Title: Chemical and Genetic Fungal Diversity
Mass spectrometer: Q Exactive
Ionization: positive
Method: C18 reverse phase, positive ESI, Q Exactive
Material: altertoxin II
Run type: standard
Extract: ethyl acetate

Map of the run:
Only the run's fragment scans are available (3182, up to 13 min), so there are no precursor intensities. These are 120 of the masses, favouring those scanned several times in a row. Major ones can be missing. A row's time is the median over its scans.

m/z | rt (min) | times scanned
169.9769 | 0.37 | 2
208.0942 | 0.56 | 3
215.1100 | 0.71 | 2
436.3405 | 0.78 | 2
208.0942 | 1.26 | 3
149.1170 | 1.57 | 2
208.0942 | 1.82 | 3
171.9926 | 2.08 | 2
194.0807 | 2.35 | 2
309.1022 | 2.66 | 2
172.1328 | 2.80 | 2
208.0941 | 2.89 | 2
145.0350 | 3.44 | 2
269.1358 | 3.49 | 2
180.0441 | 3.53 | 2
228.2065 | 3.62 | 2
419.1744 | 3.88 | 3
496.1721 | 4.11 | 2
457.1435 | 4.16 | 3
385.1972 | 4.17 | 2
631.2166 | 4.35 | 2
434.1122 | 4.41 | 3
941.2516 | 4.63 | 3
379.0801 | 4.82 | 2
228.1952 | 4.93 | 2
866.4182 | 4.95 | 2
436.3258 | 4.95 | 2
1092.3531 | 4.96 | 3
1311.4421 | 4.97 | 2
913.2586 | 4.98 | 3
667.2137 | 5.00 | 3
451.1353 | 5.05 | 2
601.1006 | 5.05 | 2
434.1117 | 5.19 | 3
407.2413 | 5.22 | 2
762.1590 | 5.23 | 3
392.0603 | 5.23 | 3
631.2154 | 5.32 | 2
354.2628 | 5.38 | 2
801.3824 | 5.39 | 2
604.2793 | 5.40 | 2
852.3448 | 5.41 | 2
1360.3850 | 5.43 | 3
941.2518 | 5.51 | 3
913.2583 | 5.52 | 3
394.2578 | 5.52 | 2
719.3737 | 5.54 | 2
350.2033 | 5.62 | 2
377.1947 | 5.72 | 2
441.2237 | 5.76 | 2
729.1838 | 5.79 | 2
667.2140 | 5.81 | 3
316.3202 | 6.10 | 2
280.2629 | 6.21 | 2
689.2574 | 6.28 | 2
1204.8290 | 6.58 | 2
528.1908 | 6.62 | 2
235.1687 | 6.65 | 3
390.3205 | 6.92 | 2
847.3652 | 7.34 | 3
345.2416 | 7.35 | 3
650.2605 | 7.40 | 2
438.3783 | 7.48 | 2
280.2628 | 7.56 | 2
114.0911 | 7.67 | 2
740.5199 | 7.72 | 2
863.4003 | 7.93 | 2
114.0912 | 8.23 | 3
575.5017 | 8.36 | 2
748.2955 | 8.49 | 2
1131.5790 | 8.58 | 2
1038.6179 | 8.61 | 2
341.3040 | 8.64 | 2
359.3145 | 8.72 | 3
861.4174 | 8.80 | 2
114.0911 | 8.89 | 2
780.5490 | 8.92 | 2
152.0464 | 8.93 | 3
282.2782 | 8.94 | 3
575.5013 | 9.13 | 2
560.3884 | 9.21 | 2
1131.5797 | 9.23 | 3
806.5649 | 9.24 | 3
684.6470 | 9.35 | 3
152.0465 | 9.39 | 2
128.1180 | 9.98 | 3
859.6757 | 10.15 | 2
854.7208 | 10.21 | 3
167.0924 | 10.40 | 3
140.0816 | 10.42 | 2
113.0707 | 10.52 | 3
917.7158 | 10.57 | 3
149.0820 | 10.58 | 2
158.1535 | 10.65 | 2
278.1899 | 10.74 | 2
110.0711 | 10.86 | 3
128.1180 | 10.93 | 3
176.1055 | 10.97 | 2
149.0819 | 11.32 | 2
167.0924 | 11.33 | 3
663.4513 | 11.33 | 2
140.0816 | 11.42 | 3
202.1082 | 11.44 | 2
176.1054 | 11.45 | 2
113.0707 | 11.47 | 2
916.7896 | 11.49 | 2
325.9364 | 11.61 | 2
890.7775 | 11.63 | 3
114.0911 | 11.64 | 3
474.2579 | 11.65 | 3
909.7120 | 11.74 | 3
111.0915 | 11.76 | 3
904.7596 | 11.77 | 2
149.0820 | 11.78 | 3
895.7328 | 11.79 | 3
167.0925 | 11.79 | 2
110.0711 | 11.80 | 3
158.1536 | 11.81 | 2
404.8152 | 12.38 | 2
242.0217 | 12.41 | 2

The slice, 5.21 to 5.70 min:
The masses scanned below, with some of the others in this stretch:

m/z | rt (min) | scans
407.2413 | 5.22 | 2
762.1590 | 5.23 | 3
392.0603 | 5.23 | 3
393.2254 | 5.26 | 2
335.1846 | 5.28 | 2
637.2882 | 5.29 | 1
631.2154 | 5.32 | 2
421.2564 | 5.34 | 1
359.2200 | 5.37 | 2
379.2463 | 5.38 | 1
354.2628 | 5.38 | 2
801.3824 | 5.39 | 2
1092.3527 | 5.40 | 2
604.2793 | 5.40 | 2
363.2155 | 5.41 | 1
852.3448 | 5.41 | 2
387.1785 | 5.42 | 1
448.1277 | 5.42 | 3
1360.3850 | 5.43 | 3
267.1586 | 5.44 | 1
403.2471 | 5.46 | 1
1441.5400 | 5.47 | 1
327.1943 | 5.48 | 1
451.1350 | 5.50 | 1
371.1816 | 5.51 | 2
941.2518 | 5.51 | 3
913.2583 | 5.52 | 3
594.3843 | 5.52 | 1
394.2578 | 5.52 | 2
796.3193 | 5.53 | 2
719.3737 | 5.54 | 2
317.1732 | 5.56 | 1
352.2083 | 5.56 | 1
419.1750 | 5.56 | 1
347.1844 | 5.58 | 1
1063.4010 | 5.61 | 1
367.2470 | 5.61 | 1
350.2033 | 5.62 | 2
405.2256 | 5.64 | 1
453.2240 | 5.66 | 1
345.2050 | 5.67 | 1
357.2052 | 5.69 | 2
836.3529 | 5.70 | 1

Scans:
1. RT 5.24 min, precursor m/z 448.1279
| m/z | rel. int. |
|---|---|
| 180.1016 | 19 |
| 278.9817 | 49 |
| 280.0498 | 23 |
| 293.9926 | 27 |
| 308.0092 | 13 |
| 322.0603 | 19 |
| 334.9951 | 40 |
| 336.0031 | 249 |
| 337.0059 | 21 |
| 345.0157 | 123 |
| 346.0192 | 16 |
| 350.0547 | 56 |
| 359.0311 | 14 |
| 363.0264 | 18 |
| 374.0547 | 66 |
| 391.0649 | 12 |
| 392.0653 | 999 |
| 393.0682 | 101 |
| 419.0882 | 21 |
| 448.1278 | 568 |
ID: Likely metal adduct ion.

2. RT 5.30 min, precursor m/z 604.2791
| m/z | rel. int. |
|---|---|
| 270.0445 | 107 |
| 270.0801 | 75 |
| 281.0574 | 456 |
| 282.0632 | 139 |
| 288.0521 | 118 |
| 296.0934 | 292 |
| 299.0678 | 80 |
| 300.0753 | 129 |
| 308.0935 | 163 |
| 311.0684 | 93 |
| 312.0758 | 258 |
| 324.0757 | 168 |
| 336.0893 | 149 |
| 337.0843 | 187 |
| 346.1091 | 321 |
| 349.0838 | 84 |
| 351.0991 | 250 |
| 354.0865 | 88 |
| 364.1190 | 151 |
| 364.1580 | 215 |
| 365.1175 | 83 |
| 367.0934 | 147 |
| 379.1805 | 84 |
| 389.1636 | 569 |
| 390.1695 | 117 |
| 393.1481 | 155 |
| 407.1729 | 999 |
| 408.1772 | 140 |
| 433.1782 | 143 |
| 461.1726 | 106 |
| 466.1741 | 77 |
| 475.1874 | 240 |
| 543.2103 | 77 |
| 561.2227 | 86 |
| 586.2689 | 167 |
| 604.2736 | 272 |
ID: Neutral losses: H2O to 586.2689. Formula: undetermined. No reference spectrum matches.

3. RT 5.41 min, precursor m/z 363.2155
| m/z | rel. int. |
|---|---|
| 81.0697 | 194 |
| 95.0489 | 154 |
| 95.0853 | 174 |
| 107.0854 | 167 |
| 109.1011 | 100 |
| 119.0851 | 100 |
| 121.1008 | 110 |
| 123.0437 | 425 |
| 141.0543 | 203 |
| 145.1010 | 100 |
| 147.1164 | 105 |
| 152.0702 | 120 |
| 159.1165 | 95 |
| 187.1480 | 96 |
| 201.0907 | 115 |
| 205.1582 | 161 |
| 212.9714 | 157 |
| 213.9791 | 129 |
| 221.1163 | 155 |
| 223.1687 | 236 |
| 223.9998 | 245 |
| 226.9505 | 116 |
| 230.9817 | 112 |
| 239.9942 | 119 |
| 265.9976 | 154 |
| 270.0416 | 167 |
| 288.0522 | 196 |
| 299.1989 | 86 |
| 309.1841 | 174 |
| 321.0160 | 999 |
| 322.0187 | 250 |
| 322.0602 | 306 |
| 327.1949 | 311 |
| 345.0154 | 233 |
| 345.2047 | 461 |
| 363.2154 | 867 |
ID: Ion formula C21H31O5+; adduct and structure open. This scan alone may not settle the call.

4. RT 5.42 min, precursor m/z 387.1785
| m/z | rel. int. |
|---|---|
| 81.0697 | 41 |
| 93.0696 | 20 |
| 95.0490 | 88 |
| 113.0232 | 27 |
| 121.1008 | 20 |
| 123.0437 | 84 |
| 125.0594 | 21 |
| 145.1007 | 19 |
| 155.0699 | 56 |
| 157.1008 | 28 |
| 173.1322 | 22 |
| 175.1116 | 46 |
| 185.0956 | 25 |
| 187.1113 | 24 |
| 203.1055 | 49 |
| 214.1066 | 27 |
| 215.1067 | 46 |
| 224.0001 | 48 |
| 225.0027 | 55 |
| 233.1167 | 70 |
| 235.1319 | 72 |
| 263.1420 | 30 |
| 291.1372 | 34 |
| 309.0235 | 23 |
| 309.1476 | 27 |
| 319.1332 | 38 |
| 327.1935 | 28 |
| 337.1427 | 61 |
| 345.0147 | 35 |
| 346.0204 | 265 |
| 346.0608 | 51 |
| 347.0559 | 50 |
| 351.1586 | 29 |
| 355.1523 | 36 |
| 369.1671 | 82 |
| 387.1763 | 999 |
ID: Neutral losses: H2O to 369.1671, CH4O to 355.1523, 2 H2O to 351.1586. Small ions: 173.1322 C13H17+, 157.1008 C12H13+, 155.0699 C8H11O3+, 145.1007 C11H13+, 125.0594 C7H9O2+, 123.0437 C7H7O2+, 121.1008 C9H13+, 113.0232 C5H5O3+, 95.0490 C6H7O+, 93.0696 C7H9+, 81.0697 C6H9+. Formula: undetermined. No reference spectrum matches.

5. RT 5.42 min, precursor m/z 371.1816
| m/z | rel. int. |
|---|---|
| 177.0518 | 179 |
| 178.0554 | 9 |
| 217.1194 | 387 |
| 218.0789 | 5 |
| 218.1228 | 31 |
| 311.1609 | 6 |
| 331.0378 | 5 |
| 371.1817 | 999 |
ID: C20H28NaO5+; most likely C20H28O5 as [M+Na]+. No structure assigned.
Peaks: 371.1817 = precursor; 217.1194 = C12H18NaO2+; 177.0518 = C8H10NaO3+

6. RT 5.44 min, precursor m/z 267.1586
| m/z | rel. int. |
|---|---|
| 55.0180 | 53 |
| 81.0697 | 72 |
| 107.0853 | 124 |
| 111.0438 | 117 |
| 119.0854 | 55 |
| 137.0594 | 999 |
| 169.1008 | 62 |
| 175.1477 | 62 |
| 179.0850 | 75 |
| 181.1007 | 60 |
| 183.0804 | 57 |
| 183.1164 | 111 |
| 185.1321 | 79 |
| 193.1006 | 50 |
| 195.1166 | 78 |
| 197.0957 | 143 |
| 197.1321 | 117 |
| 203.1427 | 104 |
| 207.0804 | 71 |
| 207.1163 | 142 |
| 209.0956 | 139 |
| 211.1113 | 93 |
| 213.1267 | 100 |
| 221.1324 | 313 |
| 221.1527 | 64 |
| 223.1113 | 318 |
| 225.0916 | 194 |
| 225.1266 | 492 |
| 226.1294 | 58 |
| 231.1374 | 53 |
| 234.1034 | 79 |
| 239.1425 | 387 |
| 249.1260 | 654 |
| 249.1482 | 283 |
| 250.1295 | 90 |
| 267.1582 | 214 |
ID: C15H23O4+; most likely C15H22O4 as [M+H]+. No structure assigned.

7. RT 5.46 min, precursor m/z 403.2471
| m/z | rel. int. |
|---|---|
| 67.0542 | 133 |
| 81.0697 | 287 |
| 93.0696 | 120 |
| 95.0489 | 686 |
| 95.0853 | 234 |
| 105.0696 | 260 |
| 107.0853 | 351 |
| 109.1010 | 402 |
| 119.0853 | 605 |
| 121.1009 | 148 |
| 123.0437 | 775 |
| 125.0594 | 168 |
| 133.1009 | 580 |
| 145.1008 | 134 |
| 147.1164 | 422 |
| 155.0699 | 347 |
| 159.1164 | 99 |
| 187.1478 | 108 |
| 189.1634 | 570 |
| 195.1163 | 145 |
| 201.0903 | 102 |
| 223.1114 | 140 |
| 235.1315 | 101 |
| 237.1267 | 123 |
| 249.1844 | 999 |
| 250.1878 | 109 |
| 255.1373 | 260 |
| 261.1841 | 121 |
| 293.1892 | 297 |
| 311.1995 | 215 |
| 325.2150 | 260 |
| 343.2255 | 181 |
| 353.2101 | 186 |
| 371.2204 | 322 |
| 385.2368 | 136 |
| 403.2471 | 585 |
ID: Ion formula C24H35O5+; adduct and structure open. Likely class: Prenol lipids.
Peaks: 403.2471 = precursor; 385.2368 = C24H33O4+ (loss of H2O); 371.2204 = C23H31O4+ (loss of CH4O); 353.2101 = C23H29O3+; 343.2255 = C22H31O3+ (loss of C2H4O2); 325.2150 = C22H29O2+ (loss of C2H6O3); 311.1995 = C21H27O2+ (loss of C3H8O3); 293.1892 = C21H25O+; 261.1841 = C17H25O2+; 255.1373 = C17H19O2+; 249.1844 = C16H25O2+; 235.1315 = C14H19O3+; 201.0903 = C13H13O2+; 195.1163 = C15H15+; 189.1634 = C14H21+; 187.1478 = C14H19+; 159.1164 = C12H15+; 155.0699 = C8H11O3+; 147.1164 = C11H15+; 145.1008 = C11H13+; 133.1009 = C10H13+; 125.0594 = C7H9O2+; 123.0437 = C7H7O2+; 121.1009 = C9H13+; 119.0853 = C9H11+; 109.1010 = C8H13+; 107.0853 = C8H11+; 105.0696 = C8H9+; 95.0853 = C7H11+; 95.0489 = C6H7O+; 93.0696 = C7H9+; 81.0697 = C6H9+; 67.0542 = C5H7+

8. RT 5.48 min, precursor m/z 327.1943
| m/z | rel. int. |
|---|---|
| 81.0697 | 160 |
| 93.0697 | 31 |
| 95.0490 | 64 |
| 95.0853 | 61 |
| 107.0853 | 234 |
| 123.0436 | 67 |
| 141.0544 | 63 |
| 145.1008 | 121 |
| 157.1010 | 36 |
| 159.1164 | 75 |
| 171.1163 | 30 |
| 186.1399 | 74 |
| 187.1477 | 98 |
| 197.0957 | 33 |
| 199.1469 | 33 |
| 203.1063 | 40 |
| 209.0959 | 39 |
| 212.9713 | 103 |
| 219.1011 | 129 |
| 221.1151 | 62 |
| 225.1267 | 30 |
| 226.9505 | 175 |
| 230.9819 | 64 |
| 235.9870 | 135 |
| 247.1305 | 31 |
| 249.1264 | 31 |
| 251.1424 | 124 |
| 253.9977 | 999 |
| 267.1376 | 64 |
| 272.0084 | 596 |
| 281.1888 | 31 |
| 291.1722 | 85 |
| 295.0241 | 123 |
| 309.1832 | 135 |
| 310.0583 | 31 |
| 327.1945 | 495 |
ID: Ion formula C21H27O3+; adduct and structure open. Some main peaks are unassigned, so the spectrum may be mixed.

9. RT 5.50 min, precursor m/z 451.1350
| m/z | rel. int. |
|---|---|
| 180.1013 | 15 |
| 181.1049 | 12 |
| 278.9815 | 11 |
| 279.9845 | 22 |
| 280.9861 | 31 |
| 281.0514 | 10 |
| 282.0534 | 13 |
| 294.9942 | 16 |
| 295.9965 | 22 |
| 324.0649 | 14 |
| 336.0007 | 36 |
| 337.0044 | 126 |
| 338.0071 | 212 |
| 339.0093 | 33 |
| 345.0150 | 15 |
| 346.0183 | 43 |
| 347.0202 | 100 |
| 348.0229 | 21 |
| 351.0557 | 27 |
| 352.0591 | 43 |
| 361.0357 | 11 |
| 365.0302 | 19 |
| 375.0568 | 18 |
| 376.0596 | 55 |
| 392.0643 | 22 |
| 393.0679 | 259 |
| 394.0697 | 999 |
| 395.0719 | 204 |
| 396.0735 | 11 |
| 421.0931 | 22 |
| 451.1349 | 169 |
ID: Ion formula C23H24NaO8+; adduct and structure open. Another ion of the same compound would help confirm this.

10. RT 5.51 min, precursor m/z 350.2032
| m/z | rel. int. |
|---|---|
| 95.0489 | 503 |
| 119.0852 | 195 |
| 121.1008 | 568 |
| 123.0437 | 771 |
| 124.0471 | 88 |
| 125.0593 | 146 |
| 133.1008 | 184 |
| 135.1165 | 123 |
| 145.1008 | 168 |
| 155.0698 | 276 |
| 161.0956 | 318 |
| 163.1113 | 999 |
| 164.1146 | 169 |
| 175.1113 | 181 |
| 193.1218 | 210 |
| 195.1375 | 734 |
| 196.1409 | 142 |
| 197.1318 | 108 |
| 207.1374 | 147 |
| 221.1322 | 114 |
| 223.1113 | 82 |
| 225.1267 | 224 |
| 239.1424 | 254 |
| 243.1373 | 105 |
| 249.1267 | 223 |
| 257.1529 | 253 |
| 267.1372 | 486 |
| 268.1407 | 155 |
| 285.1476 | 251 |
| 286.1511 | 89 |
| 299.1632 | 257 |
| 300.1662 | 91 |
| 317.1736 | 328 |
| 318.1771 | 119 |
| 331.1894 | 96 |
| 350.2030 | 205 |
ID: Small ions: 163.1113 C11H15O+, 155.0698 C8H11O3+, 145.1008 C11H13+, 135.1165 C10H15+, 133.1008 C10H13+, 125.0593 C7H9O2+, 123.0437 C7H7O2+, 121.1008 C9H13+, 119.0852 C9H11+, 95.0489 C6H7O+. Formula: undetermined. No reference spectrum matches.

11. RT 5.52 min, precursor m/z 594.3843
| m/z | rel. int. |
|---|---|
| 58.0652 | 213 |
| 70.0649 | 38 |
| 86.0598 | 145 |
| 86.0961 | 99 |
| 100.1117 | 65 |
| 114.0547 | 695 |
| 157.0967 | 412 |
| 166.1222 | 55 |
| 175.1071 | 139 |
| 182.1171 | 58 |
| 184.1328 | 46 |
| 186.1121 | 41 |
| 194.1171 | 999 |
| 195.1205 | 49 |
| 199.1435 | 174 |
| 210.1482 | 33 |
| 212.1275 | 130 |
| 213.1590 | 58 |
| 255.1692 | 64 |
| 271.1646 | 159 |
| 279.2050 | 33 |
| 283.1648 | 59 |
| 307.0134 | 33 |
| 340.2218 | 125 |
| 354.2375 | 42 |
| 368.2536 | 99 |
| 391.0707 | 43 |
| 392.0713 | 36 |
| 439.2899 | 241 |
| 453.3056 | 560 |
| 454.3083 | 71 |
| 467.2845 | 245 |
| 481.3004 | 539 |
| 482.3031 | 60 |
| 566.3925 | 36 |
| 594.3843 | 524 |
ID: C30H52N5O7+; most likely C30H51N5O7 as [M+H]+. No structure assigned. Likely class: Peptidomimetics.
Peaks: 594.3843 = precursor; 481.3004 = C24H41N4O6+; 467.2845 = C23H39N4O6+; 453.3056 = C23H41N4O5+; 439.2899 = C22H39N4O5+; 368.2536 = C19H34N3O4+; 354.2375 = C18H32N3O4+; 340.2218 = C17H30N3O4+; 283.1648 = C14H23N2O4+; 271.1646 = C13H23N2O4+; 255.1692 = C13H23N2O3+; 213.1590 = C11H21N2O2+; 212.1275 = C11H18NO3+; 199.1435 = C10H19N2O2+; 194.1171 = C11H16NO2+; 186.1121 = C9H16NO3+; 184.1328 = C10H18NO2+; 182.1171 = C10H16NO2+; 175.1071 = C7H15N2O3+; 166.1222 = C10H16NO+; 157.0967 = C7H13N2O2+; 114.0547 = C5H8NO2+; 100.1117 = C6H14N+; 86.0961 = C5H12N+; 86.0598 = C4H8NO+; 58.0652 = C3H8N+
Possible structures for C30H51N5O7 [M+H]+ (probability): Destruxin B, CCC(C)C1N=C(O)C2CCCN2C(=O)C(CC(C)C)OC(=O)CCN=C(O)C(C)N(C)C(=O)C(C(C)C)N(C)C1=O (0.10); Bursaphelocide-B, CCC(C)C1N=C(O)C2CCCN2C(=O)C(C(C)CC)OC(=O)CCN=C(O)C(C)N(C)C(=O)C(C(C)C)N(C)C1=O (0.05); other (0.85)

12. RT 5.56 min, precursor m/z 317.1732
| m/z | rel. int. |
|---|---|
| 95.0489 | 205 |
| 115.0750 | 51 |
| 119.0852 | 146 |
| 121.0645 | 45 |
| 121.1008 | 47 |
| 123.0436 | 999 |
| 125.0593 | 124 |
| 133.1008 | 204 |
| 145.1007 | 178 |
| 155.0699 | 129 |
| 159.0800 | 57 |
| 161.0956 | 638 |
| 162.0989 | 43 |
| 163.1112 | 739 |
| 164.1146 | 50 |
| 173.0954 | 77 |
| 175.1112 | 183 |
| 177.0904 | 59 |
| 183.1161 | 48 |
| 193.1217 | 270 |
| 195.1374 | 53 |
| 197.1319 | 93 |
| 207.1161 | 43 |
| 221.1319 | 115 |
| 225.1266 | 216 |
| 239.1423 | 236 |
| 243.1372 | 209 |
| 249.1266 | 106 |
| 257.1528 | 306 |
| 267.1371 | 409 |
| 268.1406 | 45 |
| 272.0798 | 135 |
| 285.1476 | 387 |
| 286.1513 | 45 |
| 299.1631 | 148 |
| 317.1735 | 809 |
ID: Ion formula C19H25O4+; adduct and structure open.
Peaks: 317.1735 = precursor; 299.1631 = C19H23O3+ (loss of H2O); 285.1476 = C18H21O3+ (loss of CH4O); 267.1371 = C18H19O2+; 257.1528 = C17H21O2+ (loss of C2H4O2); 249.1266 = C18H17O+; 243.1372 = C16H19O2+ (loss of C3H6O2); 239.1423 = C17H19O+ (loss of C2H6O3); 225.1266 = C16H17O+ (loss of C3H8O3); 221.1319 = C17H17+; 207.1161 = C16H15+; 197.1319 = C15H17+; 195.1374 = C12H19O2+; 193.1217 = C12H17O2+; 183.1161 = C14H15+; 177.0904 = C11H13O2+; 175.1112 = C12H15O+; 173.0954 = C12H13O+; 163.1112 = C11H15O+; 161.0956 = C11H13O+; 159.0800 = C11H11O+; 155.0699 = C8H11O3+; 145.1007 = C11H13+; 133.1008 = C10H13+; 125.0593 = C7H9O2+; 123.0436 = C7H7O2+; 121.1008 = C9H13+; 121.0645 = C8H9O+; 119.0852 = C9H11+; 115.0750 = C6H11O2+; 95.0489 = C6H7O+

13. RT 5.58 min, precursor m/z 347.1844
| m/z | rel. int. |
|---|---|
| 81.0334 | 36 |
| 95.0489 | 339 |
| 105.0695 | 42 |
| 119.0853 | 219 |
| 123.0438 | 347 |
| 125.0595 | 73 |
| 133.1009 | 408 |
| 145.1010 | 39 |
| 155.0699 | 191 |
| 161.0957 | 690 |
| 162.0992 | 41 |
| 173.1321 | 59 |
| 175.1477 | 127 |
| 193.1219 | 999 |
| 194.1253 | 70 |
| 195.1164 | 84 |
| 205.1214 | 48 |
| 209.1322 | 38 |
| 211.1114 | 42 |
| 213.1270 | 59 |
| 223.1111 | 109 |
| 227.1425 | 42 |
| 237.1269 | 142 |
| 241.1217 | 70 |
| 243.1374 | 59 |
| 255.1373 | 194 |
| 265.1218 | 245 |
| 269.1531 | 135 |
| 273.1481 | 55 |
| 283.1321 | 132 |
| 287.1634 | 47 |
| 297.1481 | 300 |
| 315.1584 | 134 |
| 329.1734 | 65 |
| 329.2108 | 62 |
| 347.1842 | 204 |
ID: Ion formula C20H27O5+; adduct and structure open.
Peaks: 347.1842 = precursor; 329.1734 = C20H25O4+ (loss of H2O); 315.1584 = C19H23O4+ (loss of CH4O); 297.1481 = C19H21O3+; 287.1634 = C18H23O3+ (loss of C2H4O2); 283.1321 = C18H19O3+; 273.1481 = C17H21O3+ (loss of C3H6O2); 269.1531 = C18H21O2+ (loss of C2H6O3); 265.1218 = C18H17O2+; 255.1373 = C17H19O2+ (loss of C3H8O3); 243.1374 = C16H19O2+; 241.1217 = C16H17O2+; 237.1269 = C17H17O+; 227.1425 = C16H19O+; 213.1270 = C15H17O+; 211.1114 = C15H15O+; 205.1214 = C13H17O2+; 195.1164 = C15H15+; 193.1219 = C12H17O2+; 175.1477 = C13H19+; 173.1321 = C13H17+; 161.0957 = C11H13O+; 155.0699 = C8H11O3+; 133.1009 = C10H13+; 125.0595 = C7H9O2+; 123.0438 = C7H7O2+; 119.0853 = C9H11+; 105.0695 = C8H9+; 95.0489 = C6H7O+

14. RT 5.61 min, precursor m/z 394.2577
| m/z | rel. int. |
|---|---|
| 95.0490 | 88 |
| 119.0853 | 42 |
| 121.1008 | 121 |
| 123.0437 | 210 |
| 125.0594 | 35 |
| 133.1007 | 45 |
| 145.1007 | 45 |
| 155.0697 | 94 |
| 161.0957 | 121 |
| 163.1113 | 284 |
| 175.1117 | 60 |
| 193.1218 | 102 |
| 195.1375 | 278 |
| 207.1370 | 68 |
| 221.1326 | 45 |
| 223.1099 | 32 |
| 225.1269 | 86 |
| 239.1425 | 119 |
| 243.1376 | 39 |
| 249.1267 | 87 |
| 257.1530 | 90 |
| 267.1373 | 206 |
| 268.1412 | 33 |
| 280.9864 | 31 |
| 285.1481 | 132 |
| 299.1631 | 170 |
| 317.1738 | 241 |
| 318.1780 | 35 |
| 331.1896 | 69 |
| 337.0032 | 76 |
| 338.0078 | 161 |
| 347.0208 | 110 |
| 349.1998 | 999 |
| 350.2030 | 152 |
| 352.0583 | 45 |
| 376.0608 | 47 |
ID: Ion formula C22H36NO5+; adduct and structure open.
Peaks: 349.1998 = C20H29O5+ (loss of C2H7N); 331.1896 = C20H27O4+; 317.1738 = C19H25O4+; 299.1631 = C19H23O3+; 207.1370 = C13H19O2+; 195.1375 = C12H19O2+; 193.1218 = C12H17O2+; 175.1117 = C12H15O+; 163.1113 = C11H15O+; 161.0957 = C11H13O+; 155.0697 = C8H11O3+; 145.1007 = C11H13+; 133.1007 = C10H13+; 123.0437 = C7H7O2+; 121.1008 = C9H13+; 119.0853 = C9H11+; 95.0490 = C6H7O+

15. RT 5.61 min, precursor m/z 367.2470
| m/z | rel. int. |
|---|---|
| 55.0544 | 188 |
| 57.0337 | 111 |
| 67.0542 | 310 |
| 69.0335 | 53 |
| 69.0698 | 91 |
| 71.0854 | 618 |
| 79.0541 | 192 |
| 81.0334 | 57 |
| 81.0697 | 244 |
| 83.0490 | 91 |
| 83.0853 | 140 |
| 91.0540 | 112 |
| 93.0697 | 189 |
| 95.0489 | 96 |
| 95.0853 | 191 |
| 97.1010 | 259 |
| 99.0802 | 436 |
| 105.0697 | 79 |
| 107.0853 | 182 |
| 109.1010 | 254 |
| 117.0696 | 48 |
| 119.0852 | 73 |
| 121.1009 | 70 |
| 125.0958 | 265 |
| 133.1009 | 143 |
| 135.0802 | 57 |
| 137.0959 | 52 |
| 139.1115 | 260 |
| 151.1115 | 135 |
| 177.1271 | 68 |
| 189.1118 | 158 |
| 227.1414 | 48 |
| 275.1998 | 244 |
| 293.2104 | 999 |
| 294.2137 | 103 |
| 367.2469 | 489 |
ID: Ion formula C21H35O5+; adduct and structure open.
Peaks: 367.2469 = precursor; 293.2104 = C18H29O3+ (loss of C3H6O2); 275.1998 = C18H27O2+ (loss of C3H8O3); 189.1118 = C9H17O4+; 177.1271 = C12H17O+; 151.1115 = C10H15O+; 139.1115 = C9H15O+; 137.0959 = C9H13O+; 135.0802 = C9H11O+; 133.1009 = C10H13+; 125.0958 = C8H13O+; 121.1009 = C9H13+; 119.0852 = C9H11+; 117.0696 = C9H9+; 109.1010 = C8H13+; 107.0853 = C8H11+; 105.0697 = C8H9+; 99.0802 = C6H11O+; 97.1010 = C7H13+; 95.0853 = C7H11+; 95.0489 = C6H7O+; 93.0697 = C7H9+; 91.0540 = C7H7+; 83.0853 = C6H11+; 83.0490 = C5H7O+; 81.0697 = C6H9+; 81.0334 = C5H5O+; 79.0541 = C6H7+; 71.0854 = C5H11+; 69.0698 = C5H9+; 69.0335 = C4H5O+; 67.0542 = C5H7+; 57.0337 = C3H5O+; 55.0544 = C4H7+

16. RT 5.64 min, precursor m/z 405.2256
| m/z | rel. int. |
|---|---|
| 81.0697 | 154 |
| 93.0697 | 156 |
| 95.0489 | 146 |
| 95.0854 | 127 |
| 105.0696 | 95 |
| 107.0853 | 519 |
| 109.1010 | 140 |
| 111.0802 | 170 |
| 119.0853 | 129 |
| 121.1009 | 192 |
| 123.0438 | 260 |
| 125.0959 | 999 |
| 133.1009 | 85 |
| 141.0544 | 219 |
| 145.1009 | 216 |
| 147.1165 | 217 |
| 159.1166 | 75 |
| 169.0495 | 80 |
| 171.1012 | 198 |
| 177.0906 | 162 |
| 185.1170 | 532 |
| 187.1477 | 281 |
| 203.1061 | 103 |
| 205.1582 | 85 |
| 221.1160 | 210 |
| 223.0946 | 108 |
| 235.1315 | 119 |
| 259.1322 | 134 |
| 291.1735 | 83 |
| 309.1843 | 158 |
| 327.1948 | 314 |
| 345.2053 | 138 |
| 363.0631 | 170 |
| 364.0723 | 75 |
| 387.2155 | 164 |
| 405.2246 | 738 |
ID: Best ion formula, uncertain: C23H33O6+.
Peaks: 405.2246 = precursor; 387.2155 = C23H31O5+ (loss of H2O); 345.2053 = C21H29O4+ (loss of C2H4O2); 327.1948 = C21H27O3+ (loss of C2H6O3); 309.1843 = C21H25O2+; 291.1735 = C21H23O+; 259.1322 = C16H19O3+; 235.1315 = C14H19O3+; 221.1160 = C13H17O3+; 205.1582 = C14H21O+; 203.1061 = C13H15O2+; 187.1477 = C14H19+; 185.1170 = C10H17O3+; 177.0906 = C11H13O2+; 171.1012 = C9H15O3+; 169.0495 = C8H9O4+; 159.1166 = C12H15+; 147.1165 = C11H15+; 145.1009 = C11H13+; 141.0544 = C7H9O3+; 133.1009 = C10H13+; 125.0959 = C8H13O+; 123.0438 = C7H7O2+; 121.1009 = C9H13+; 119.0853 = C9H11+; 111.0802 = C7H11O+; 109.1010 = C8H13+; 107.0853 = C8H11+; 105.0696 = C8H9+; 95.0854 = C7H11+; 95.0489 = C6H7O+; 93.0697 = C7H9+; 81.0697 = C6H9+

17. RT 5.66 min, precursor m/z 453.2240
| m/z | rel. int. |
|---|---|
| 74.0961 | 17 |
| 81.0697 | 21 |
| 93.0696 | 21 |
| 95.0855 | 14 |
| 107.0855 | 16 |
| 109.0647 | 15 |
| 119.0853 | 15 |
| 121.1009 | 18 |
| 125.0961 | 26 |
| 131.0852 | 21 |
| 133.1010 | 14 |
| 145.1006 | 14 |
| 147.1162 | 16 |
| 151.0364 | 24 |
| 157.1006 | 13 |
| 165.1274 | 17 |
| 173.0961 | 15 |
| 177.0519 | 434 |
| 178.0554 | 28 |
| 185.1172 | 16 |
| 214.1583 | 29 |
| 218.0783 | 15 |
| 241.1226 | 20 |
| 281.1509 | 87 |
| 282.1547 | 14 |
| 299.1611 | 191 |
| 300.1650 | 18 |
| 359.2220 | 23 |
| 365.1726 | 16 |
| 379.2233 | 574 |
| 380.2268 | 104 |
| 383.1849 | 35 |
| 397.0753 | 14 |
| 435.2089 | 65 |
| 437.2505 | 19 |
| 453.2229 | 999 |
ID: C25H34NaO6+; most likely C25H34O6 as [M+Na]+. No structure assigned.
Peaks: 453.2229 = precursor; 383.1849 = C23H27O5+; 379.2233 = C23H32NaO3+ (loss of C2H2O3); 359.2220 = C22H31O4+ (loss of C3H3NaO2); 299.1611 = C17H24NaO3+; 281.1509 = C17H22NaO2+; 177.0519 = C8H10NaO3+; 151.0364 = C6H8NaO3+; 125.0961 = C8H13O+

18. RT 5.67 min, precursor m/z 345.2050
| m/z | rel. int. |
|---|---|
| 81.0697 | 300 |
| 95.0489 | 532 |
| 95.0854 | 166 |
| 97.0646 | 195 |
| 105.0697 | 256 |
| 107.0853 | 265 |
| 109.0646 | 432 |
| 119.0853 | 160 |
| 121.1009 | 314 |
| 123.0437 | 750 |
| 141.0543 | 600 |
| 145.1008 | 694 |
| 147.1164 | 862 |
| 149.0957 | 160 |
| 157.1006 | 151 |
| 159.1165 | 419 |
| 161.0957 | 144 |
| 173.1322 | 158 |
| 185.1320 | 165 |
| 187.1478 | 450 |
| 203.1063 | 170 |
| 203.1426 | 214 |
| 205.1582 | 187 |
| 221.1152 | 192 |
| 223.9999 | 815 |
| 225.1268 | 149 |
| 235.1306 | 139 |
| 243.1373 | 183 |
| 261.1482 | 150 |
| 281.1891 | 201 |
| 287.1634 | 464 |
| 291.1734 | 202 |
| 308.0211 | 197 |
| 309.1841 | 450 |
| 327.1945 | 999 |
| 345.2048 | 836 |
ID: Ion formula C21H29O4+; adduct and structure open.
Peaks: 345.2048 = precursor; 327.1945 = C21H27O3+ (loss of H2O); 309.1841 = C21H25O2+ (loss of 2 H2O); 291.1734 = C21H23O+ (loss of 3 H2O); 287.1634 = C18H23O3+ (loss of C3H6O); 281.1891 = C20H25O+ (loss of CH2O2 + H2O); 261.1482 = C16H21O3+ (loss of C5H8O); 243.1373 = C16H19O2+; 225.1268 = C16H17O+; 205.1582 = C14H21O+; 203.1426 = C14H19O+; 203.1063 = C13H15O2+; 187.1478 = C14H19+; 185.1320 = C14H17+; 173.1322 = C13H17+; 161.0957 = C11H13O+; 159.1165 = C12H15+; 157.1006 = C12H13+; 149.0957 = C10H13O+; 147.1164 = C11H15+; 145.1008 = C11H13+; 141.0543 = C7H9O3+; 123.0437 = C7H7O2+; 121.1009 = C9H13+; 119.0853 = C9H11+; 109.0646 = C7H9O+; 107.0853 = C8H11+; 105.0697 = C8H9+; 97.0646 = C6H9O+; 95.0854 = C7H11+; 95.0489 = C6H7O+; 81.0697 = C6H9+

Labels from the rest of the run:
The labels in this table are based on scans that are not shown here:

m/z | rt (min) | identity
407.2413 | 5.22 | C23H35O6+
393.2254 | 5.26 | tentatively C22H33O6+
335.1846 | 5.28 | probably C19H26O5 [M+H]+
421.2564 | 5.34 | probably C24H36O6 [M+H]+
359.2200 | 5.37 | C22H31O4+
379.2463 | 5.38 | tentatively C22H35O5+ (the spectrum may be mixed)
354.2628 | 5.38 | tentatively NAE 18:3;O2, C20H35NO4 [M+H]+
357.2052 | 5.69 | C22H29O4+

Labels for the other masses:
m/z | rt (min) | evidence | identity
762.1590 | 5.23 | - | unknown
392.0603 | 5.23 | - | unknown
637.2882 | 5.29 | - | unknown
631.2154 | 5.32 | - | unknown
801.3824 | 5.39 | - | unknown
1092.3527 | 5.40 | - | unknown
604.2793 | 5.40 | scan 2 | unknown
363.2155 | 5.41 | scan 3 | probably C21H31O5+
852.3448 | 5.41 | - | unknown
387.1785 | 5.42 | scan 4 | unknown
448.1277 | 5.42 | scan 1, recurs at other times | probably a metal adduct ion (perhaps background, or a peak's tail)
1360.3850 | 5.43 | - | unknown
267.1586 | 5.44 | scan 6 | probably C15H22O4 [M+H]+
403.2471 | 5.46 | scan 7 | C24H35O5+
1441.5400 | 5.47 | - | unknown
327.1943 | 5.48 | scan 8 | probably C21H27O3+ (the spectrum may be mixed)
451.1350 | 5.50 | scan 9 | probably C23H24NaO8+
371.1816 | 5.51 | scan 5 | probably C20H28O5 [M+Na]+
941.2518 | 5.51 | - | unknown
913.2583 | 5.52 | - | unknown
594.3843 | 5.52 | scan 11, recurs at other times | probably C30H51N5O7 [M+H]+ (perhaps background, or a peak's tail)
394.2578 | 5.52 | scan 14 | C22H36NO5+
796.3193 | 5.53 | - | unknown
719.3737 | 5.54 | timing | probably [2M+Na]+ of the molecule that gives 371.1816 (C20H28O5)
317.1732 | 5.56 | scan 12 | C19H25O4+
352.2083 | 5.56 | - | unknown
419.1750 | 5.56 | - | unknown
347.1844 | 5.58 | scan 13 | C20H27O5+
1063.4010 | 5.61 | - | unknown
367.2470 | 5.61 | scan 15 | C21H35O5+
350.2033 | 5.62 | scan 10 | unknown
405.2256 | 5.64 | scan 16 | tentatively C23H33O6+
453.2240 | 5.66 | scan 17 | probably C25H34O6 [M+Na]+
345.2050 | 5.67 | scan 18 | C21H29O4+
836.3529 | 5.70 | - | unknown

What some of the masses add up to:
- At 5.51 min, 2 masses probably come from one molecule, C20H28O5: 371.1816 [M+Na]+ and 719.3737 [2M+Na]+.